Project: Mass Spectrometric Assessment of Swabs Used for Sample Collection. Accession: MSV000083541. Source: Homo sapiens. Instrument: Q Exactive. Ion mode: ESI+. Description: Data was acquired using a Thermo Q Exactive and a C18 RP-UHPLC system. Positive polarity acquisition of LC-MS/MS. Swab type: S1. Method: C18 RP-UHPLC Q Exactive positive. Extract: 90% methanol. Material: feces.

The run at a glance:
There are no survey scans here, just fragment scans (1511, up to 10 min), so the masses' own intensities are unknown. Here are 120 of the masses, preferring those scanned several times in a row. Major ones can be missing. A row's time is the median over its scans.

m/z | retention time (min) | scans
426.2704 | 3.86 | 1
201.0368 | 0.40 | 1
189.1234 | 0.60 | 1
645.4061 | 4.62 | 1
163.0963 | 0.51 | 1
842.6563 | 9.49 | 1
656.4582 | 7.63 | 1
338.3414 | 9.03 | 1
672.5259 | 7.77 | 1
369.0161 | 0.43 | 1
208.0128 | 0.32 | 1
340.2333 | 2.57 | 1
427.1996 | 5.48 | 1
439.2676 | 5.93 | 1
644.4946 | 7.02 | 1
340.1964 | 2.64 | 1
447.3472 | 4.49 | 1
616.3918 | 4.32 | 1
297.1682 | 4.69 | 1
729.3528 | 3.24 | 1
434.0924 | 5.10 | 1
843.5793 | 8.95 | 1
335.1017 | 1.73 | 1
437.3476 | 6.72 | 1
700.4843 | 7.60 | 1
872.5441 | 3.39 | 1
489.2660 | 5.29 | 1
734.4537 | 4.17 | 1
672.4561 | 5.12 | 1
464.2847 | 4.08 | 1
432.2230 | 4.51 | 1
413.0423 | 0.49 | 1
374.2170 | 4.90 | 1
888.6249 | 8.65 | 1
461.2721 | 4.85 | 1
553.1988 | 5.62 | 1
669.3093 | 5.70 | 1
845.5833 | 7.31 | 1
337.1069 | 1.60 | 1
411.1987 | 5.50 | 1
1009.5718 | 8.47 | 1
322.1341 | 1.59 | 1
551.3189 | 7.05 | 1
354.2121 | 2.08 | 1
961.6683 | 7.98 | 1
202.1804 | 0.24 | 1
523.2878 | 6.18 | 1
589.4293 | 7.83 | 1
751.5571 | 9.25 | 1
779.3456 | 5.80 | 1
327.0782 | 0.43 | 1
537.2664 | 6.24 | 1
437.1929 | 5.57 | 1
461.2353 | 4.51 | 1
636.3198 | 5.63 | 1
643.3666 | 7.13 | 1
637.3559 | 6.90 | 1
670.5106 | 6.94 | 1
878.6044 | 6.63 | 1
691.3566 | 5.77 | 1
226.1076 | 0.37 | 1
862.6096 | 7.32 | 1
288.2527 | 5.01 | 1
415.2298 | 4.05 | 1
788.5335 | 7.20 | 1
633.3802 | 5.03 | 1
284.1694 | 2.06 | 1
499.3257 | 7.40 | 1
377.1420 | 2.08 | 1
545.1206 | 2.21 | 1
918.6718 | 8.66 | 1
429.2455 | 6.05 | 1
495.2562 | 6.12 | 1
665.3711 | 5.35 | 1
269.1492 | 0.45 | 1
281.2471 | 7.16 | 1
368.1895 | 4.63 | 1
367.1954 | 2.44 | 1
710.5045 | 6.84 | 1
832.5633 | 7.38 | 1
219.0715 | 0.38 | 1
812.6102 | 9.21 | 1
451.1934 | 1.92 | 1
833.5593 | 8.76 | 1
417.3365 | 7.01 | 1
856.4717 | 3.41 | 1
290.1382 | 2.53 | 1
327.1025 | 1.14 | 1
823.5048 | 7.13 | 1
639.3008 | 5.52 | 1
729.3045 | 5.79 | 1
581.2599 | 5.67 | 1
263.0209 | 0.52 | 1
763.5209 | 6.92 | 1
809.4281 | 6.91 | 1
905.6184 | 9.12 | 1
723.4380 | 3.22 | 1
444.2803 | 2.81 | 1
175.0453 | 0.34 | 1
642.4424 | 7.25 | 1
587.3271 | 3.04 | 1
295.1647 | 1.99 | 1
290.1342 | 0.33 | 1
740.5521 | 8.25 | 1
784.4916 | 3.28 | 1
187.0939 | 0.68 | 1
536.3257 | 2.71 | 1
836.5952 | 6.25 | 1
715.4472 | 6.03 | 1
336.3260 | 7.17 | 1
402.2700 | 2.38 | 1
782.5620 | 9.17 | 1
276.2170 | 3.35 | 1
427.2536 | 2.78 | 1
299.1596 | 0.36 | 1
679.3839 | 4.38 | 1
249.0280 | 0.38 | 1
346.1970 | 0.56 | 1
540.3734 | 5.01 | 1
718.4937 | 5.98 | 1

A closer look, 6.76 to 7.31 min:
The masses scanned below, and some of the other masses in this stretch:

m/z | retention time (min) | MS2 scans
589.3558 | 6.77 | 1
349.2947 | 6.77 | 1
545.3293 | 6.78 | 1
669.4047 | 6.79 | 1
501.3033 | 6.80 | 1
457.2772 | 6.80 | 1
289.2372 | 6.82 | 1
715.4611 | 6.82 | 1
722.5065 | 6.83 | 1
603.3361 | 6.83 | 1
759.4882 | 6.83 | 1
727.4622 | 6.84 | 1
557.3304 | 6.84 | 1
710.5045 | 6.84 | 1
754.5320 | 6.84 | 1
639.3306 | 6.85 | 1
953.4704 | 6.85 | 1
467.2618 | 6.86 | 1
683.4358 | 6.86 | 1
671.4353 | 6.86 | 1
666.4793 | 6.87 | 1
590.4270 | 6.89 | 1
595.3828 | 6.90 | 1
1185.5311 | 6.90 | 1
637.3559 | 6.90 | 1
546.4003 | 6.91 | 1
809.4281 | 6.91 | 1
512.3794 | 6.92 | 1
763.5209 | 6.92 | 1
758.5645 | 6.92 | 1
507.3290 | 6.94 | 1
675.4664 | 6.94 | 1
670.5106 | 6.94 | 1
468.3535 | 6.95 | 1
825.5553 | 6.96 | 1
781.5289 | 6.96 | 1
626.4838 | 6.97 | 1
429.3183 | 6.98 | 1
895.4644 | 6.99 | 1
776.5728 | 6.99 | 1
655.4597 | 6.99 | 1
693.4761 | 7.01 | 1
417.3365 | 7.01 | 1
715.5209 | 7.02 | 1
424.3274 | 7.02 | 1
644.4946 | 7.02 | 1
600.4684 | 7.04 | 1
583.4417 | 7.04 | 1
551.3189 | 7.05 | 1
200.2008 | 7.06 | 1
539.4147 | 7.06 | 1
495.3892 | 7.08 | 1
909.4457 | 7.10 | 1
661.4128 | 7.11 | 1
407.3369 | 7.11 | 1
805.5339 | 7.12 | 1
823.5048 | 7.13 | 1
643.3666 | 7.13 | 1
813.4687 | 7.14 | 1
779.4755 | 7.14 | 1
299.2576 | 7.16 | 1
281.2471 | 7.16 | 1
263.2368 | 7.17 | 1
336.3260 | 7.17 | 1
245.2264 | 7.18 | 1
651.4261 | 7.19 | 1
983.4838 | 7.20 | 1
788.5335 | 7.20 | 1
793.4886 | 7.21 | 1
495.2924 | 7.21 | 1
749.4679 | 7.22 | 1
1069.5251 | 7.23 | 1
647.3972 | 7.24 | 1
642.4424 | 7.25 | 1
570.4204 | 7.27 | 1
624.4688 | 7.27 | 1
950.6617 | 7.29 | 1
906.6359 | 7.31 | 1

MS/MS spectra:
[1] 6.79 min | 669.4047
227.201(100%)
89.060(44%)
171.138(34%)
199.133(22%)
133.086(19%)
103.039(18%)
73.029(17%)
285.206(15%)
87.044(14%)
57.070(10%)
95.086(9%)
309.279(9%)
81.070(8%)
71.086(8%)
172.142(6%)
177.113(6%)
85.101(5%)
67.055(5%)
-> Ion C32H61O14+, likely [M+H]+ of C32H60O14; structure open. (p = 0.76).
Annotated peaks:
  57.070 C4H9+
  67.055 C5H7+
  71.086 C5H11+
  73.029 C3H5O2+
  81.070 C6H9+
  85.101 C6H13+
  87.044 C4H7O2+
  89.060 C4H9O2+
  95.086 C7H11+
  103.039 C4H7O3+
  171.138 C10H19O2+
  177.113 C8H17O4+
  199.133 C11H19O3+
  227.201 C14H27O2+
  285.206 C16H29O4+
  309.279 C20H37O2+

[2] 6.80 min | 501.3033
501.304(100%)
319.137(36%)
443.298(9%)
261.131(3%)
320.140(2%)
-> Likely CCCCCCCCCCCC(=O)OCCOCCOCCOCCOCCOCC(=O)O or a close isomer (C24H46O9, [M+Na]+). (p = 0.74). Class: Carboxylic acids and derivatives.
Annotated peaks:
  261.131 C10H22NaO6+
  319.137 C12H24NaO8+
  443.298 C22H44NaO7+ (C2H2O2 lost)
  501.304 C24H46NaO9+ precursor

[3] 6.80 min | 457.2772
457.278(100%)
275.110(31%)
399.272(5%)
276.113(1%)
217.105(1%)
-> Likely CCCCCCCCCCCC(=O)OCCOCCOCCOCCOCC(=O)O or a close isomer (C22H42O8, [M+Na]+). (p = 0.71). Class: Carboxylic acids and derivatives.
Annotated peaks:
  217.105 C8H18NaO5+
  275.110 C10H20NaO7+
  399.272 C20H40NaO6+ (C2H2O2 lost)
  457.278 C22H42NaO8+ precursor

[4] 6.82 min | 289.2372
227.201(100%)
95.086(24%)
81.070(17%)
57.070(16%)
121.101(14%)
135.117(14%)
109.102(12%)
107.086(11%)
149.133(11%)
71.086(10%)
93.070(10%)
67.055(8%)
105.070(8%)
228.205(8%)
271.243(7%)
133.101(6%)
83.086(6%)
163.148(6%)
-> Ion C16H33O4+, likely [M+H]+ of C16H32O4; structure open. (p = 1.00). Class: Fatty Acyls.
Structure candidates for C16H32O4 [M+H]+, most likely first:
  Diethylene glycol monolaurate, CCCCCCCCCCCC(=O)OCCOCCO 0.29
  other 0.71
Annotated peaks:
  57.070 C4H9+
  67.055 C5H7+
  71.086 C5H11+
  81.070 C6H9+
  83.086 C6H11+
  93.070 C7H9+
  95.086 C7H11+
  105.070 C8H9+
  107.086 C8H11+
  109.102 C8H13+
  121.101 C9H13+
  135.117 C10H15+
  149.133 C11H17+
  227.201 C14H27O2+ (C2H6O2 lost)

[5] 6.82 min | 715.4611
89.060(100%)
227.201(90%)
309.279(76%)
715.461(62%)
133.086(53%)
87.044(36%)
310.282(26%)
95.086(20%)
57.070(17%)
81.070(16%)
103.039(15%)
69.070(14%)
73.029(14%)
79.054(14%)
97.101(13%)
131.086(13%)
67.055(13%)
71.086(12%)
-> Ion formula probably C36H68NaO12+. This ion alone may not settle the call. (p = 0.63).
Annotated peaks:
  57.070 C4H9+
  67.055 C5H7+
  69.070 C5H9+
  71.086 C5H11+
  73.029 C3H5O2+
  79.054 C6H7+
  81.070 C6H9+
  87.044 C4H7O2+
  89.060 C4H9O2+
  95.086 C7H11+
  97.101 C7H13+
  103.039 C4H7O3+
  131.086 C10H11+
  227.201 C14H27O2+
  309.279 C20H37O2+
  715.461 C36H68NaO12+ precursor

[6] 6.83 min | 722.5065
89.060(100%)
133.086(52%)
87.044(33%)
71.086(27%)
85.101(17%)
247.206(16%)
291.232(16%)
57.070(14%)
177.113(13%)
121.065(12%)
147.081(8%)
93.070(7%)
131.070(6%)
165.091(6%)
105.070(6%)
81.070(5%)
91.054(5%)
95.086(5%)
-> [M+NH4]+ of C37H68O12; a weak lead is CCCCCCCCCc1ccc(OCCOCCOCCOCCOCCOCCOCCOCCOCCOCCOCCO)cc1 or something close to it. (p = 0.52). Class: Phenol ethers.
Structure candidates for C37H68O12 [M+NH4]+, most likely first:
  CCCCCCCCCc1ccc(OCCOCCOCCOCCOCCOCCOCCOCCOCCOCCOCCO)cc1 0.37
  CCCCCCC(C)(C)c1ccc(OCCOCCOCCOCCOCCOCCOCCOCCOCCOCCOCCO)cc1 0.11
  CCC(C)CCC(CC)c1ccc(OCCOCCOCCOCCOCCOCCOCCOCCOCCOCCOCCO)cc1 0.06
  other 0.46
Annotated peaks:
  57.070 C4H9+
  71.086 C5H11+
  81.070 C6H9+
  85.101 C6H13+
  87.044 C4H7O2+
  89.060 C4H9O2+
  91.054 C7H7+
  93.070 C7H9+
  95.086 C7H11+
  105.070 C8H9+
  121.065 C8H9O+
  131.070 C6H11O3+
  147.081 C10H11O+
  165.091 C10H13O2+
  177.113 C8H17O4+
  247.206 C17H27O+
  291.232 C19H31O2+

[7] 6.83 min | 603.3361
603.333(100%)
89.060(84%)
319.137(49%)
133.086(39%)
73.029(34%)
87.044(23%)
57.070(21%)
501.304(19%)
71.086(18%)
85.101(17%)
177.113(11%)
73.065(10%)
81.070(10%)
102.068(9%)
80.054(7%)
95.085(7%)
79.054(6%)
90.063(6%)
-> By mass alone: 95.085 C7H11+, 89.060 C4H9O2+, 87.044 C4H7O2+, 85.101 C6H13+, 81.070 C6H9+, 79.054 C6H7+, 73.065 C4H9O+, 73.029 C3H5O2+, 71.086 C5H11+, 57.070 C4H9+. Commonly read as 89.060 (polyethylene glycol unit), though other structures fit.

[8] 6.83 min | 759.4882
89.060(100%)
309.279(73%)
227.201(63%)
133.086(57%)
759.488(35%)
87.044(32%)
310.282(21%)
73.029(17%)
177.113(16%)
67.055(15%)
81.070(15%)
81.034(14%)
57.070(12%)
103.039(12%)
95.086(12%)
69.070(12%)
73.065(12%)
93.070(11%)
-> Candidate ion formulas, none certain: C40H71O13+ 0.65. If right, neutral C40H70O13, [M+H]+. Under C40H71O13+: assigned ions: 309.279 C20H37O2+, 227.201 C14H27O2+, 177.113 C8H17O4+, 103.039 C4H7O3+, 95.086 C7H11+, 93.070 C7H9+, 89.060 C4H9O2+, 87.044 C4H7O2+, 81.070 C6H9+, 81.034 C5H5O+, 73.065 C4H9O+, 73.029 C3H5O2+, 69.070 C5H9+, 67.055 C5H7+, 57.070 C4H9+.

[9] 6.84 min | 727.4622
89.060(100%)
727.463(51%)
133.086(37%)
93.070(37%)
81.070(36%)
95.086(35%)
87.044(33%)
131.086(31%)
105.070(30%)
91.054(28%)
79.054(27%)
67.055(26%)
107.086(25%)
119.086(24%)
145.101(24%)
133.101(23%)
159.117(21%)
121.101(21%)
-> Elutes with scan 6, and the two masses fit one molecule, C37H68O12, as [M+NH4]+ there and [M+Na]+ here. That would make the ion C37H68NaO12+.
Structure candidates for C37H68O12 [M+Na]+, most likely first:
  CCCCCCC(C)(C)c1ccc(OCCOCCOCCOCCOCCOCCOCCOCCOCCOCCOCCO)cc1 0.09
  CCCCCCCCCc1ccc(OCCOCCOCCOCCOCCOCCOCCOCCOCCOCCOCCO)cc1 0.03
  other 0.88
Annotated peaks:
  67.055 C5H7+
  79.054 C6H7+
  81.070 C6H9+
  87.044 C4H7O2+
  89.060 C4H9O2+
  91.054 C7H7+
  93.070 C7H9+
  95.086 C7H11+
  105.070 C8H9+
  107.086 C8H11+
  119.086 C9H11+
  121.101 C9H13+
  131.086 C10H11+
  145.101 C11H13+
  159.117 C12H15+
  727.463 C37H68NaO12+ precursor

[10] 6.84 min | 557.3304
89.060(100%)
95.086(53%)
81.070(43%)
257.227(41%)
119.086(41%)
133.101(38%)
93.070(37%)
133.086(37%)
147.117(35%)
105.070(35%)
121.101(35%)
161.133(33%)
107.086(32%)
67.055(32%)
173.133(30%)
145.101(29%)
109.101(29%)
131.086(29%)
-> Ion formula probably C29H49O10+. The call may need more than this one scan. (p = 0.67).
Annotated peaks:
  67.055 C5H7+
  81.070 C6H9+
  89.060 C4H9O2+
  93.070 C7H9+
  95.086 C7H11+
  105.070 C8H9+
  107.086 C8H11+
  109.101 C8H13+
  119.086 C9H11+
  121.101 C9H13+
  131.086 C10H11+
  145.101 C11H13+
  147.117 C11H15+
  161.133 C12H17+
  173.133 C13H17+
  257.227 C19H29+

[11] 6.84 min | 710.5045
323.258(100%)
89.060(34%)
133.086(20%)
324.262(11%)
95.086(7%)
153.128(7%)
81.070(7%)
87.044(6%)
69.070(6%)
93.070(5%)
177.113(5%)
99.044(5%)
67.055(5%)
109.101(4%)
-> Ion C36H72NO12+, likely [M+NH4]+ of C36H68O12; structure open. This scan alone may not settle the call. (p = 0.73).
Annotated peaks:
  67.055 C5H7+
  69.070 C5H9+
  81.070 C6H9+
  87.044 C4H7O2+
  89.060 C4H9O2+
  93.070 C7H9+
  95.086 C7H11+
  99.044 C5H7O2+
  109.101 C8H13+
  153.128 C10H17O+
  177.113 C8H17O4+
  323.258 C20H35O3+

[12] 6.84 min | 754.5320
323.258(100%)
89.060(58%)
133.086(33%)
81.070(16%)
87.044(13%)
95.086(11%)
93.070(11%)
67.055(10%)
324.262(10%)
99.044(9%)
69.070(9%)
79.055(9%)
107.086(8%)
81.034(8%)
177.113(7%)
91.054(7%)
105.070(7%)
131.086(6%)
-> By mass alone: 131.086 C10H11+, 107.086 C8H11+, 105.070 C8H9+, 99.044 C5H7O2+, 95.086 C7H11+, 93.070 C7H9+, 91.054 C7H7+, 89.060 C4H9O2+, 87.044 C4H7O2+, 81.070 C6H9+, 81.034 C5H5O+, 79.055 C6H7+, 69.070 C5H9+, 67.055 C5H7+. Commonly read as 89.060 (polyethylene glycol unit), though other structures fit.

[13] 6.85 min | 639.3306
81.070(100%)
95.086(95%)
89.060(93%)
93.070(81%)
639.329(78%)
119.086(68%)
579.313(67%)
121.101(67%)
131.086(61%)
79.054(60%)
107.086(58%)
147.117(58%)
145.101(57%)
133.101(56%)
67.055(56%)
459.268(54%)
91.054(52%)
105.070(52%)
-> Mass differences fit C6H12O6 to 459.268. By mass alone: 147.117 C11H15+, 145.101 C11H13+, 131.086 C10H11+, 121.101 C9H13+, 119.086 C9H11+, 107.086 C8H11+, 105.070 C8H9+, 95.086 C7H11+, 93.070 C7H9+, 91.054 C7H7+, 89.060 C4H9O2+, 81.070 C6H9+, 79.054 C6H7+, 67.055 C5H7+. Commonly read as 91.054 (benzyl or tropylium), 89.060 (polyethylene glycol unit), though other structures fit.

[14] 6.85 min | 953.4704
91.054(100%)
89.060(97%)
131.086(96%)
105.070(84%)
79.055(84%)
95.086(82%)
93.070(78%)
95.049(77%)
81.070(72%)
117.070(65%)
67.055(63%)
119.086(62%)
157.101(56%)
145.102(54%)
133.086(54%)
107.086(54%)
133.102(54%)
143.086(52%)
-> By mass alone: 157.101 C12H13+, 145.102 C11H13+, 143.086 C11H11+, 131.086 C10H11+, 119.086 C9H11+, 117.070 C9H9+, 107.086 C8H11+, 105.070 C8H9+, 95.086 C7H11+, 95.049 C6H7O+, 93.070 C7H9+, 91.054 C7H7+, 89.060 C4H9O2+, 81.070 C6H9+, 79.055 C6H7+, 67.055 C5H7+. Commonly read as 91.054 (benzyl or tropylium), 89.060 (polyethylene glycol unit), though other structures fit.

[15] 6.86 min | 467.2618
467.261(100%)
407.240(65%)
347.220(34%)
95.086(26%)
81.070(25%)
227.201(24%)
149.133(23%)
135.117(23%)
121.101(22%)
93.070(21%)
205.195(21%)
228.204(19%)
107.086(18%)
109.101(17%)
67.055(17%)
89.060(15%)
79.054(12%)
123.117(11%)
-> Ion C23H40NaO8+, likely [M+Na]+ of C23H40O8; structure open. (p = 0.75).
Annotated peaks:
  67.055 C5H7+
  79.054 C6H7+
  81.070 C6H9+
  89.060 C4H9O2+
  93.070 C7H9+
  95.086 C7H11+
  107.086 C8H11+
  109.101 C8H13+
  121.101 C9H13+
  123.117 C9H15+
  135.117 C10H15+
  149.133 C11H17+
  205.195 C15H25+
  227.201 C14H27O2+
  347.220 C19H32NaO4+
  407.240 C21H36NaO6+ (C2H4O2 lost)
  467.261 C23H40NaO8+ precursor

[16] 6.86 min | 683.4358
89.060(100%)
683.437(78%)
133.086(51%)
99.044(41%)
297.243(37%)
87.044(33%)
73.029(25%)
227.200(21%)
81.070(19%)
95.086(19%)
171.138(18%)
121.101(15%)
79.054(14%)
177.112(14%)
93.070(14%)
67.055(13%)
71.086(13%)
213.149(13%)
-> Ion C35H64NaO11+, likely [M+Na]+ of C35H64O11; structure open. This scan alone may not settle the call. (p = 0.71).
Structure candidates for C35H64O11 [M+Na]+, most likely first:
  CCCCCCC(C)(C)c1ccc(OCCOCCOCCOCCOCCOCCOCCOCCOCCOCCO)cc1 0.08
  CCCCCCCCCc1ccc(OCCOCCOCCOCCOCCOCCOCCOCCOCCOCCO)cc1 0.05
  other 0.87
Annotated peaks:
  67.055 C5H7+
  71.086 C5H11+
  73.029 C3H5O2+
  79.054 C6H7+
  81.070 C6H9+
  87.044 C4H7O2+
  89.060 C4H9O2+
  93.070 C7H9+
  95.086 C7H11+
  99.044 C5H7O2+
  121.101 C9H13+
  171.138 C10H19O2+
  177.112 C8H17O4+
  213.149 C12H21O3+
  227.200 C14H27O2+
  297.243 C18H33O3+
  683.437 C35H64NaO11+ precursor

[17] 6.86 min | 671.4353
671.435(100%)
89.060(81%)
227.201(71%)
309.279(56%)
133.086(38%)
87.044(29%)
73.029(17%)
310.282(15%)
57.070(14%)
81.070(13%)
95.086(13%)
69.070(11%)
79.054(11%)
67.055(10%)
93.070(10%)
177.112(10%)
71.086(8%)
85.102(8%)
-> Candidate ion formulas, none certain: C36H63O11+ 0.74. If right, neutral C36H62O11, [M+H]+. Under C36H63O11+: assigned product ions: 309.279 C20H37O2+, 227.201 C14H27O2+, 177.112 C8H17O4+, 95.086 C7H11+, 93.070 C7H9+, 89.060 C4H9O2+, 87.044 C4H7O2+, 85.102 C6H13+, 81.070 C6H9+, 79.054 C6H7+, 73.029 C3H5O2+, 71.086 C5H11+, 69.070 C5H9+, 67.055 C5H7+, 57.070 C4H9+.

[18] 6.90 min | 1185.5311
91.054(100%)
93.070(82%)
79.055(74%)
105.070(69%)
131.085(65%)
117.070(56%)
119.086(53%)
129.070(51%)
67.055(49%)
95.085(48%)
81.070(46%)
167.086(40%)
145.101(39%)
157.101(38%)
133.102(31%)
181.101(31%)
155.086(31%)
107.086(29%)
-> By mass alone: 167.086 C13H11+, 157.101 C12H13+, 155.086 C12H11+, 145.101 C11H13+, 131.085 C10H11+, 129.070 C10H9+, 119.086 C9H11+, 117.070 C9H9+, 107.086 C8H11+, 105.070 C8H9+, 95.085 C7H11+, 93.070 C7H9+, 91.054 C7H7+, 81.070 C6H9+, 79.055 C6H7+, 67.055 C5H7+. Commonly read as 91.054 (benzyl or tropylium), though other structures fit.

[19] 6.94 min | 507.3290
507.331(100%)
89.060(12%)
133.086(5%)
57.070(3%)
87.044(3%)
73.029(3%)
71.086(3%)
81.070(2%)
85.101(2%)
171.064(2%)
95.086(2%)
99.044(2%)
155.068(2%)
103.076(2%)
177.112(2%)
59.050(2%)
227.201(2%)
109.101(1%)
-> Ion C27H48NaO7+, likely [M+Na]+ of C27H48O7; structure open. (p = 0.95).
Structure candidates for C27H48O7 [M+Na]+, most likely first:
  CCCCCCC(C)(C)c1ccc(OCCOCCOCCOCCOCCOCCO)cc1 0.35
  CCCCCCCCCc1ccc(OCCOCCOCCOCCOCCOCCO)cc1 0.06
  other 0.59
Annotated peaks:
  57.070 C4H9+
  59.050 C3H7O+
  71.086 C5H11+
  73.029 C3H5O2+
  81.070 C6H9+
  85.101 C6H13+
  87.044 C4H7O2+
  95.086 C7H11+
  99.044 C5H7O2+
  103.076 C5H11O2+
  109.101 C8H13+
  155.068 C6H12NaO3+
  171.064 C6H12NaO4+
  227.201 C14H27O2+
  507.331 C27H48NaO7+ precursor

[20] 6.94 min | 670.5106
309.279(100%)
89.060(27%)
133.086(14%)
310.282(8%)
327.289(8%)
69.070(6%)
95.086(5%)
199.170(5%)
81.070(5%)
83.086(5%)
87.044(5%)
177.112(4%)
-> Ion formula C34H72NO11+; adduct and structure open. This ion alone may not settle the call. (p = 0.91).
Annotated peaks:
  69.070 C5H9+
  81.070 C6H9+
  83.086 C6H11+
  87.044 C4H7O2+
  89.060 C4H9O2+
  95.086 C7H11+
  177.112 C8H17O4+
  199.170 C12H23O2+
  309.279 C20H37O2+
  327.289 C20H39O3+

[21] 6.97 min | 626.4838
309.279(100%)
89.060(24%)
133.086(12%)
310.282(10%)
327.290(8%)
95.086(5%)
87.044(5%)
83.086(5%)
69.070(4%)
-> Ion C32H68NO10+, likely [M+NH4]+ of C32H64O10; structure open. (p = 0.96). Class: Fatty Acyls.
Annotated peaks:
  69.070 C5H9+
  83.086 C6H11+
  87.044 C4H7O2+
  89.060 C4H9O2+
  95.086 C7H11+
  309.279 C20H37O2+
  327.290 C20H39O3+

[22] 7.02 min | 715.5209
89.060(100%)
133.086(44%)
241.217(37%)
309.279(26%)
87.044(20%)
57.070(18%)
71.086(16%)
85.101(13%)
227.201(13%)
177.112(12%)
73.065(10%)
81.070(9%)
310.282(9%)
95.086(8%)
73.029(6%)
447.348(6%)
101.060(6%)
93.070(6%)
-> Ion C36H75O13+, likely [M+H]+ of C36H74O13; structure open. (p = 0.87). Class: Organooxygen compounds.
Structure candidates for C36H74O13 [M+H]+, most likely first:
  CCCCCCCCCCCCOCCOCCOCCOCCOCCOCCOCCOCCOCCOCCOCCOCCO 0.49
  other 0.51
Annotated peaks:
  57.070 C4H9+
  71.086 C5H11+
  73.029 C3H5O2+
  73.065 C4H9O+
  81.070 C6H9+
  85.101 C6H13+
  87.044 C4H7O2+
  89.060 C4H9O2+
  93.070 C7H9+
  95.086 C7H11+
  101.060 C5H9O2+
  177.112 C8H17O4+
  227.201 C14H27O2+
  241.217 C15H29O2+
  309.279 C20H37O2+

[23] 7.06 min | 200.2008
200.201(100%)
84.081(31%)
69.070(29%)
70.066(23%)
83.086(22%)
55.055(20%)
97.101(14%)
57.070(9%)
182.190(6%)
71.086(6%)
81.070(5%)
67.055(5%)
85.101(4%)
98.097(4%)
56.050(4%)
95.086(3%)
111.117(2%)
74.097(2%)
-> Ion C12H26NO+, likely [M+H]+ of C12H25NO; structure open. (p = 0.87).
Annotated peaks:
  55.055 C4H7+
  56.050 C3H6N+
  57.070 C4H9+
  67.055 C5H7+
  69.070 C5H9+
  70.066 C4H8N+
  71.086 C5H11+
  74.097 C4H12N+
  81.070 C6H9+
  83.086 C6H11+
  84.081 C5H10N+
  85.101 C6H13+
  95.086 C7H11+
  97.101 C7H13+
  98.097 C6H12N+
  111.117 C8H15+ (C4H11NO lost)
  182.190 C12H24N+ (H2O lost)
  200.201 C12H26NO+ precursor

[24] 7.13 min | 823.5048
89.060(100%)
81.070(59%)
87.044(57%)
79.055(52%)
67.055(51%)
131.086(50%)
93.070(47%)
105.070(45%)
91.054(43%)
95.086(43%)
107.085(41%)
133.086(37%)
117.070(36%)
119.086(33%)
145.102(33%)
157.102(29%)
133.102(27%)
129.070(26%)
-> By mass alone: 157.102 C12H13+, 145.102 C11H13+, 131.086 C10H11+, 129.070 C10H9+, 119.086 C9H11+, 117.070 C9H9+, 107.085 C8H11+, 105.070 C8H9+, 95.086 C7H11+, 93.070 C7H9+, 91.054 C7H7+, 89.060 C4H9O2+, 87.044 C4H7O2+, 81.070 C6H9+, 79.055 C6H7+, 67.055 C5H7+. Commonly read as 91.054 (benzyl or tropylium), 89.060 (polyethylene glycol unit), though other structures fit.

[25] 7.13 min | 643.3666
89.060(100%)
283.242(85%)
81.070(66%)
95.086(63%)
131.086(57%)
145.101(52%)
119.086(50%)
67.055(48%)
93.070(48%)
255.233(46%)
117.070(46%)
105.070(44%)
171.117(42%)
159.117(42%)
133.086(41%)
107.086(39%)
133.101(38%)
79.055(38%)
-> Candidate ion formulas, none certain: C33H55O12+ 0.22. By mass alone: 171.117 C13H15+, 159.117 C12H15+, 145.101 C11H13+, 131.086 C10H11+, 119.086 C9H11+, 117.070 C9H9+, 107.086 C8H11+, 105.070 C8H9+, 95.086 C7H11+, 93.070 C7H9+, 89.060 C4H9O2+, 81.070 C6H9+, 79.055 C6H7+, 67.055 C5H7+. Commonly read as 89.060 (polyethylene glycol unit), though other structures fit.

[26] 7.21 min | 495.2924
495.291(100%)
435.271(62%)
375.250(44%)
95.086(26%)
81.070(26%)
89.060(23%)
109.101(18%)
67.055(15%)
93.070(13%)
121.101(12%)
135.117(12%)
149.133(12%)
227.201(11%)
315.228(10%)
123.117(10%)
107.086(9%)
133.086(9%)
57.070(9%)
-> Ion C25H44NaO8+, likely [M+Na]+ of C25H44O8; structure open. (p = 0.95). Class: Carboxylic acids and derivatives.
Annotated peaks:
  57.070 C4H9+
  67.055 C5H7+
  81.070 C6H9+
  89.060 C4H9O2+
  93.070 C7H9+
  95.086 C7H11+
  107.086 C8H11+
  109.101 C8H13+
  121.101 C9H13+
  123.117 C9H15+
  135.117 C10H15+
  149.133 C11H17+
  227.201 C14H27O2+
  375.250 C21H36NaO4+
  435.271 C23H40NaO6+ (C2H4O2 lost)
  495.291 C25H44NaO8+ precursor

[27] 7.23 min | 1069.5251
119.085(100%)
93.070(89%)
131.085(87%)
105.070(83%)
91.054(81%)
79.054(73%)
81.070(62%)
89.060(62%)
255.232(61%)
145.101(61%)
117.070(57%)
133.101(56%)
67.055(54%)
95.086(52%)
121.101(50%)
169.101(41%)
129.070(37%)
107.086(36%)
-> By mass alone: 169.101 C13H13+, 145.101 C11H13+, 131.085 C10H11+, 129.070 C10H9+, 121.101 C9H13+, 119.085 C9H11+, 117.070 C9H9+, 107.086 C8H11+, 105.070 C8H9+, 95.086 C7H11+, 93.070 C7H9+, 91.054 C7H7+, 89.060 C4H9O2+, 81.070 C6H9+, 79.054 C6H7+, 67.055 C5H7+. Commonly read as 91.054 (benzyl or tropylium), 89.060 (polyethylene glycol unit), though other structures fit.

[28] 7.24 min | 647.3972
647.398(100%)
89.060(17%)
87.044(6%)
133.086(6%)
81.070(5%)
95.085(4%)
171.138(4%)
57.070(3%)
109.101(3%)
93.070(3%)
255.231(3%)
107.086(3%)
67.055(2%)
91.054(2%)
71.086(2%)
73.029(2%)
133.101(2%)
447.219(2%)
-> Ion C31H60NaO12+, likely [M+Na]+ of C31H60O12; structure open. (p = 0.93). Class: Carboxylic acids and derivatives. This ion alone may not settle the call.
Annotated peaks:
  57.070 C4H9+
  67.055 C5H7+
  71.086 C5H11+
  73.029 C3H5O2+
  81.070 C6H9+
  87.044 C4H7O2+
  89.060 C4H9O2+
  91.054 C7H7+
  93.070 C7H9+
  95.085 C7H11+
  107.086 C8H11+
  109.101 C8H13+
  171.138 C10H19O2+
  255.231 C16H31O2+
  447.219 C19H36NaO10+
  647.398 C31H60NaO12+ precursor

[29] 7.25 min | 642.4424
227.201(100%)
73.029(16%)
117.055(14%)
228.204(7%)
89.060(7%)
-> Elutes with scan 28, and together they fit one molecule, C31H60O12, as [M+Na]+ there and [M+NH4]+ here. The ion is then C31H64NO12+.
Structure candidates for C31H60O12 [M+NH4]+, most likely first:
  CCCCCCCCCCCC(=O)OCCOCCOCCOCCOCCOCCOCCOCCOCCC(=O)O 0.49
  CCCCCCCCCCCC(=O)OCCOCCOCCOCCOCCOCCOCCOCCOCC(=O)OC 0.25
  other 0.26
Annotated peaks:
  73.029 C3H5O2+
  89.060 C4H9O2+
  117.055 C5H9O3+
  227.201 C14H27O2+

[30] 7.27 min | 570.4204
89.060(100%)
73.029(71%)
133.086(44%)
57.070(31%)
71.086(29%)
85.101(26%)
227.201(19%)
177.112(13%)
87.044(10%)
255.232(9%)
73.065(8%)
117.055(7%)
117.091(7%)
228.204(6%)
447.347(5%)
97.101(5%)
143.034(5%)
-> Ion C28H60NO10+, likely [M+NH4]+ of C28H56O10; structure open. (p = 0.87).
Structure candidates for C28H56O10 [M+NH4]+, most likely first:
  CCCCCCCCCCCC(=O)OCCOCCOCCOCCOCCOCCOCCOCCO 0.25
  other 0.75
Annotated peaks:
  57.070 C4H9+
  71.086 C5H11+
  73.029 C3H5O2+
  73.065 C4H9O+
  85.101 C6H13+
  87.044 C4H7O2+
  89.060 C4H9O2+
  97.101 C7H13+
  117.055 C5H9O3+
  117.091 C6H13O2+
  143.034 C6H7O4+
  177.112 C8H17O4+
  227.201 C14H27O2+
  255.232 C16H31O2+

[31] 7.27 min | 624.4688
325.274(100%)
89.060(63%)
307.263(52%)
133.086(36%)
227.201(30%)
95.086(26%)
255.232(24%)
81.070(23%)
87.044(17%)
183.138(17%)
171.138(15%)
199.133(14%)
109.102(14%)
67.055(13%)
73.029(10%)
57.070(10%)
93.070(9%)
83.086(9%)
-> Ion C32H66NO10+, likely [M+NH4]+ of C32H62O10; structure open. (p = 0.93).
Structure candidates for C32H62O10 [M+NH4]+, most likely first:
  CCCCCCC(O)CC=CCCCCCCCC(=O)OCCOCCOCCOCCOCCOCCOCCO (in silico) 0.10
  other 0.90
Annotated peaks:
  57.070 C4H9+
  67.055 C5H7+
  73.029 C3H5O2+
  81.070 C6H9+
  83.086 C6H11+
  87.044 C4H7O2+
  89.060 C4H9O2+
  93.070 C7H9+
  95.086 C7H11+
  109.102 C8H13+
  171.138 C10H19O2+
  183.138 C11H19O2+
  199.133 C11H19O3+
  227.201 C14H27O2+
  255.232 C16H31O2+
  307.263 C20H35O2+
  325.274 C20H37O3+

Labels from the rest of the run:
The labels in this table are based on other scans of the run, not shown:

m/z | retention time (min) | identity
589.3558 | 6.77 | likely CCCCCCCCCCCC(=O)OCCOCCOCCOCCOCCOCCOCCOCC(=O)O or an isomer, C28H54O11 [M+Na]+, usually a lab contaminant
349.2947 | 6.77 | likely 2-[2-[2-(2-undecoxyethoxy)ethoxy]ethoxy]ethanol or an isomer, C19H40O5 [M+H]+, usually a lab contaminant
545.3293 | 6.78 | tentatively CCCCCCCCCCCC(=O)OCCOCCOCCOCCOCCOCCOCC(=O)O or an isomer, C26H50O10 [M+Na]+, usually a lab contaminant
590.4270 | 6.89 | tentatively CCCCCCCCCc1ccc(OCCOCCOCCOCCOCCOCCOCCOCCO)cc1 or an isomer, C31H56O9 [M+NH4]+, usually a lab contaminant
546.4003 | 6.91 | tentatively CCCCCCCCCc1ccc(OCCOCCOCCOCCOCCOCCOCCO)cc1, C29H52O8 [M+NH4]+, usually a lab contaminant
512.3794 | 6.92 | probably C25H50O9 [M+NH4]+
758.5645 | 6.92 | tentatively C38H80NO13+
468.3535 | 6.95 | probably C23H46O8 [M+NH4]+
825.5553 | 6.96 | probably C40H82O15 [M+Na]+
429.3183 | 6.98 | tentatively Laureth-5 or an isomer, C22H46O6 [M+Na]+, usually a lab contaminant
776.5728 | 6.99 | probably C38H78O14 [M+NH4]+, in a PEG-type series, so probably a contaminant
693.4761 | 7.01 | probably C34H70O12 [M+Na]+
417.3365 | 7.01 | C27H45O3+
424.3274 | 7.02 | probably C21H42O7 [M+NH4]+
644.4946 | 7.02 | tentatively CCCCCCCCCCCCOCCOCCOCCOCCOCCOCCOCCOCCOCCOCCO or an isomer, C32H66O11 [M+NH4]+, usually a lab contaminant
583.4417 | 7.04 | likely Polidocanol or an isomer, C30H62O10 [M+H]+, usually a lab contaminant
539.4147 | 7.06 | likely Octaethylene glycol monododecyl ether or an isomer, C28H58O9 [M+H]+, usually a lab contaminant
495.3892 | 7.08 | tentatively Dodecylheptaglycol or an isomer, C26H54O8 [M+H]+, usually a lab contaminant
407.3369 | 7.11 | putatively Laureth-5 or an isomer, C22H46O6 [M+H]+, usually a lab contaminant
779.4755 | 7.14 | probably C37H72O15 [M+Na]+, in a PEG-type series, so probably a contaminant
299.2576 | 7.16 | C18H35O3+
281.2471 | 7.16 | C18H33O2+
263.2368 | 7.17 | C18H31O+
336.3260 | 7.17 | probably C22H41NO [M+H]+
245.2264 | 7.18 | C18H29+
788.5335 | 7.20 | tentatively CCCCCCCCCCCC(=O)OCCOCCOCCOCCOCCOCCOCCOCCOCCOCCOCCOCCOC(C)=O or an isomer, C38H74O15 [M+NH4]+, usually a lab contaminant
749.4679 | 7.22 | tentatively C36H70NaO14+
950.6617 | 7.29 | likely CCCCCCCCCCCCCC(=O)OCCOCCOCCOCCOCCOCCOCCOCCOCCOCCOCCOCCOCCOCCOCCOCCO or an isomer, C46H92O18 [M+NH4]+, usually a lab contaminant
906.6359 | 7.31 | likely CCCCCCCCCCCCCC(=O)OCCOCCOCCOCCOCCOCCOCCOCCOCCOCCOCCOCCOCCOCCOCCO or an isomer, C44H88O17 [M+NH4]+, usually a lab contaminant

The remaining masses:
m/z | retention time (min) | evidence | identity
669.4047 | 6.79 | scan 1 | probably C32H60O14 [M+H]+
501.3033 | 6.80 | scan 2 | likely CCCCCCCCCCCC(=O)OCCOCCOCCOCCOCCOCC(=O)O or an isomer, C24H46O9 [M+Na]+, usually a lab contaminant
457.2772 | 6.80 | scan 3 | likely CCCCCCCCCCCC(=O)OCCOCCOCCOCCOCC(=O)O or an isomer, C22H42O8 [M+Na]+, usually a lab contaminant
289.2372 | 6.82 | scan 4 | probably C16H32O4 [M+H]+
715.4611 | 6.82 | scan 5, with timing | probably [M+Na]+ of the molecule that gives 710.5045 (C36H68O12)
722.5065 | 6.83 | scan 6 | tentatively CCCCCCCCCc1ccc(OCCOCCOCCOCCOCCOCCOCCOCCOCCOCCOCCO)cc1 or an isomer, C37H68O12 [M+NH4]+, usually a lab contaminant
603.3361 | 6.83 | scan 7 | unassigned
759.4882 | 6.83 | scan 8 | unassigned
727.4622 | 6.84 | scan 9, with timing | probably [M+Na]+ of the molecule that gives 722.5065 (C37H68O12), usually a lab contaminant
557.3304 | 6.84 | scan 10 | tentatively C29H49O10+
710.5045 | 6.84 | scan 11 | probably C36H68O12 [M+NH4]+
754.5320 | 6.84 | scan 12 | unassigned
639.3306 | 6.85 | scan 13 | unassigned
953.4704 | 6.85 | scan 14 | unassigned
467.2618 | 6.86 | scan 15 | probably C23H40O8 [M+Na]+
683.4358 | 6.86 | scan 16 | probably C35H64O11 [M+Na]+
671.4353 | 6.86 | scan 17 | unassigned
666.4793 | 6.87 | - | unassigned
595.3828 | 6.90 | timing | probably [M+Na]+ of the molecule that gives 590.4270 (tentatively CCCCCCCCCc1ccc(OCCOCCOCCOCCOCCOCCOCCOCCO)cc1 or an isomer), usually a lab contaminant
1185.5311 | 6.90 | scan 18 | unassigned
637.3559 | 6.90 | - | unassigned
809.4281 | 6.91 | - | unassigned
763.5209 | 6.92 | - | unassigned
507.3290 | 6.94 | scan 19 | probably C27H48O7 [M+Na]+
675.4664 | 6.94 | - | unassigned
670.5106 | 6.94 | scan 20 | probably C34H72NO11+
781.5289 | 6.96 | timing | probably [M+Na]+ of the molecule that gives 776.5728 (C38H78O14), in a PEG-type series, so probably a contaminant
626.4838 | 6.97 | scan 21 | probably C32H64O10 [M+NH4]+
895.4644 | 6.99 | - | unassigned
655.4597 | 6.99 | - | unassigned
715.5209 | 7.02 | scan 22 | probably C36H74O13 [M+H]+, in a PEG-type series, so probably a contaminant
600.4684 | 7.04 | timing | probably [M+NH4]+ of the molecule that gives 583.4417 (likely Polidocanol or an isomer), usually a lab contaminant
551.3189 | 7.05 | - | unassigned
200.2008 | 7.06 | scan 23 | probably C12H25NO [M+H]+
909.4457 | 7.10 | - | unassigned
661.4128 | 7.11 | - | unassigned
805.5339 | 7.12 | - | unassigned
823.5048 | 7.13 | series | probably an ethoxylated polymer, one of a series 44.026 Da apart in neutral mass
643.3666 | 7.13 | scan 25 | unassigned
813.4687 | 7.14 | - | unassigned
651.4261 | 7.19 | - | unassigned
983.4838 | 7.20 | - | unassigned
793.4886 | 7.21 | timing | probably [M+Na]+ of the molecule that gives 788.5335 (C38H74O15), usually a lab contaminant
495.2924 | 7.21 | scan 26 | probably C25H44O8 [M+Na]+
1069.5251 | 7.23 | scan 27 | unassigned
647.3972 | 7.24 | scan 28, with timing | probably [M+Na]+ of the molecule that gives 642.4424 (C31H60O12)
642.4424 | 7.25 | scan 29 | probably C31H60O12 [M+NH4]+
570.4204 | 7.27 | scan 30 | probably C28H56O10 [M+NH4]+
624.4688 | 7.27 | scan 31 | probably C32H62O10 [M+NH4]+

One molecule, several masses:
- At 6.83 min, 2 masses probably come from one molecule, tentatively CCCCCCCCCc1ccc(OCCOCCOCCOCCOCCOCCOCCOCCOCCOCCOCCO)cc1 or an isomer (C37H68O12), usually a lab contaminant: 722.5065 [M+NH4]+ and 727.4622 [M+Na]+.
- At 6.84 min, 2 masses probably come from one molecule, C36H68O12: 710.5045 [M+NH4]+ and 715.4611 [M+Na]+.
- At 6.89 min, 2 masses probably come from one molecule, tentatively CCCCCCCCCc1ccc(OCCOCCOCCOCCOCCOCCOCCOCCO)cc1 or an isomer (C31H56O9), usually a lab contaminant: 590.4270 [M+NH4]+ and 595.3828 [M+Na]+.
- At 6.99 min, 2 masses probably come from one molecule, C38H78O14, in a PEG-type series, so probably a contaminant: 776.5728 [M+NH4]+ and 781.5289 [M+Na]+.
- At 7.04 min, 2 masses probably come from one molecule, likely Polidocanol or an isomer (C30H62O10), usually a lab contaminant: 583.4417 [M+H]+ and 600.4684 [M+NH4]+.
- At 7.20 min, 2 masses probably come from one molecule, tentatively CCCCCCCCCCCC(=O)OCCOCCOCCOCCOCCOCCOCCOCCOCCOCCOCCOCCOC(C)=O or an isomer (C38H74O15), usually a lab contaminant: 788.5335 [M+NH4]+ and 793.4886 [M+Na]+.
- At 7.25 min, 2 masses probably come from one molecule, C31H60O12: 642.4424 [M+NH4]+ and 647.3972 [M+Na]+.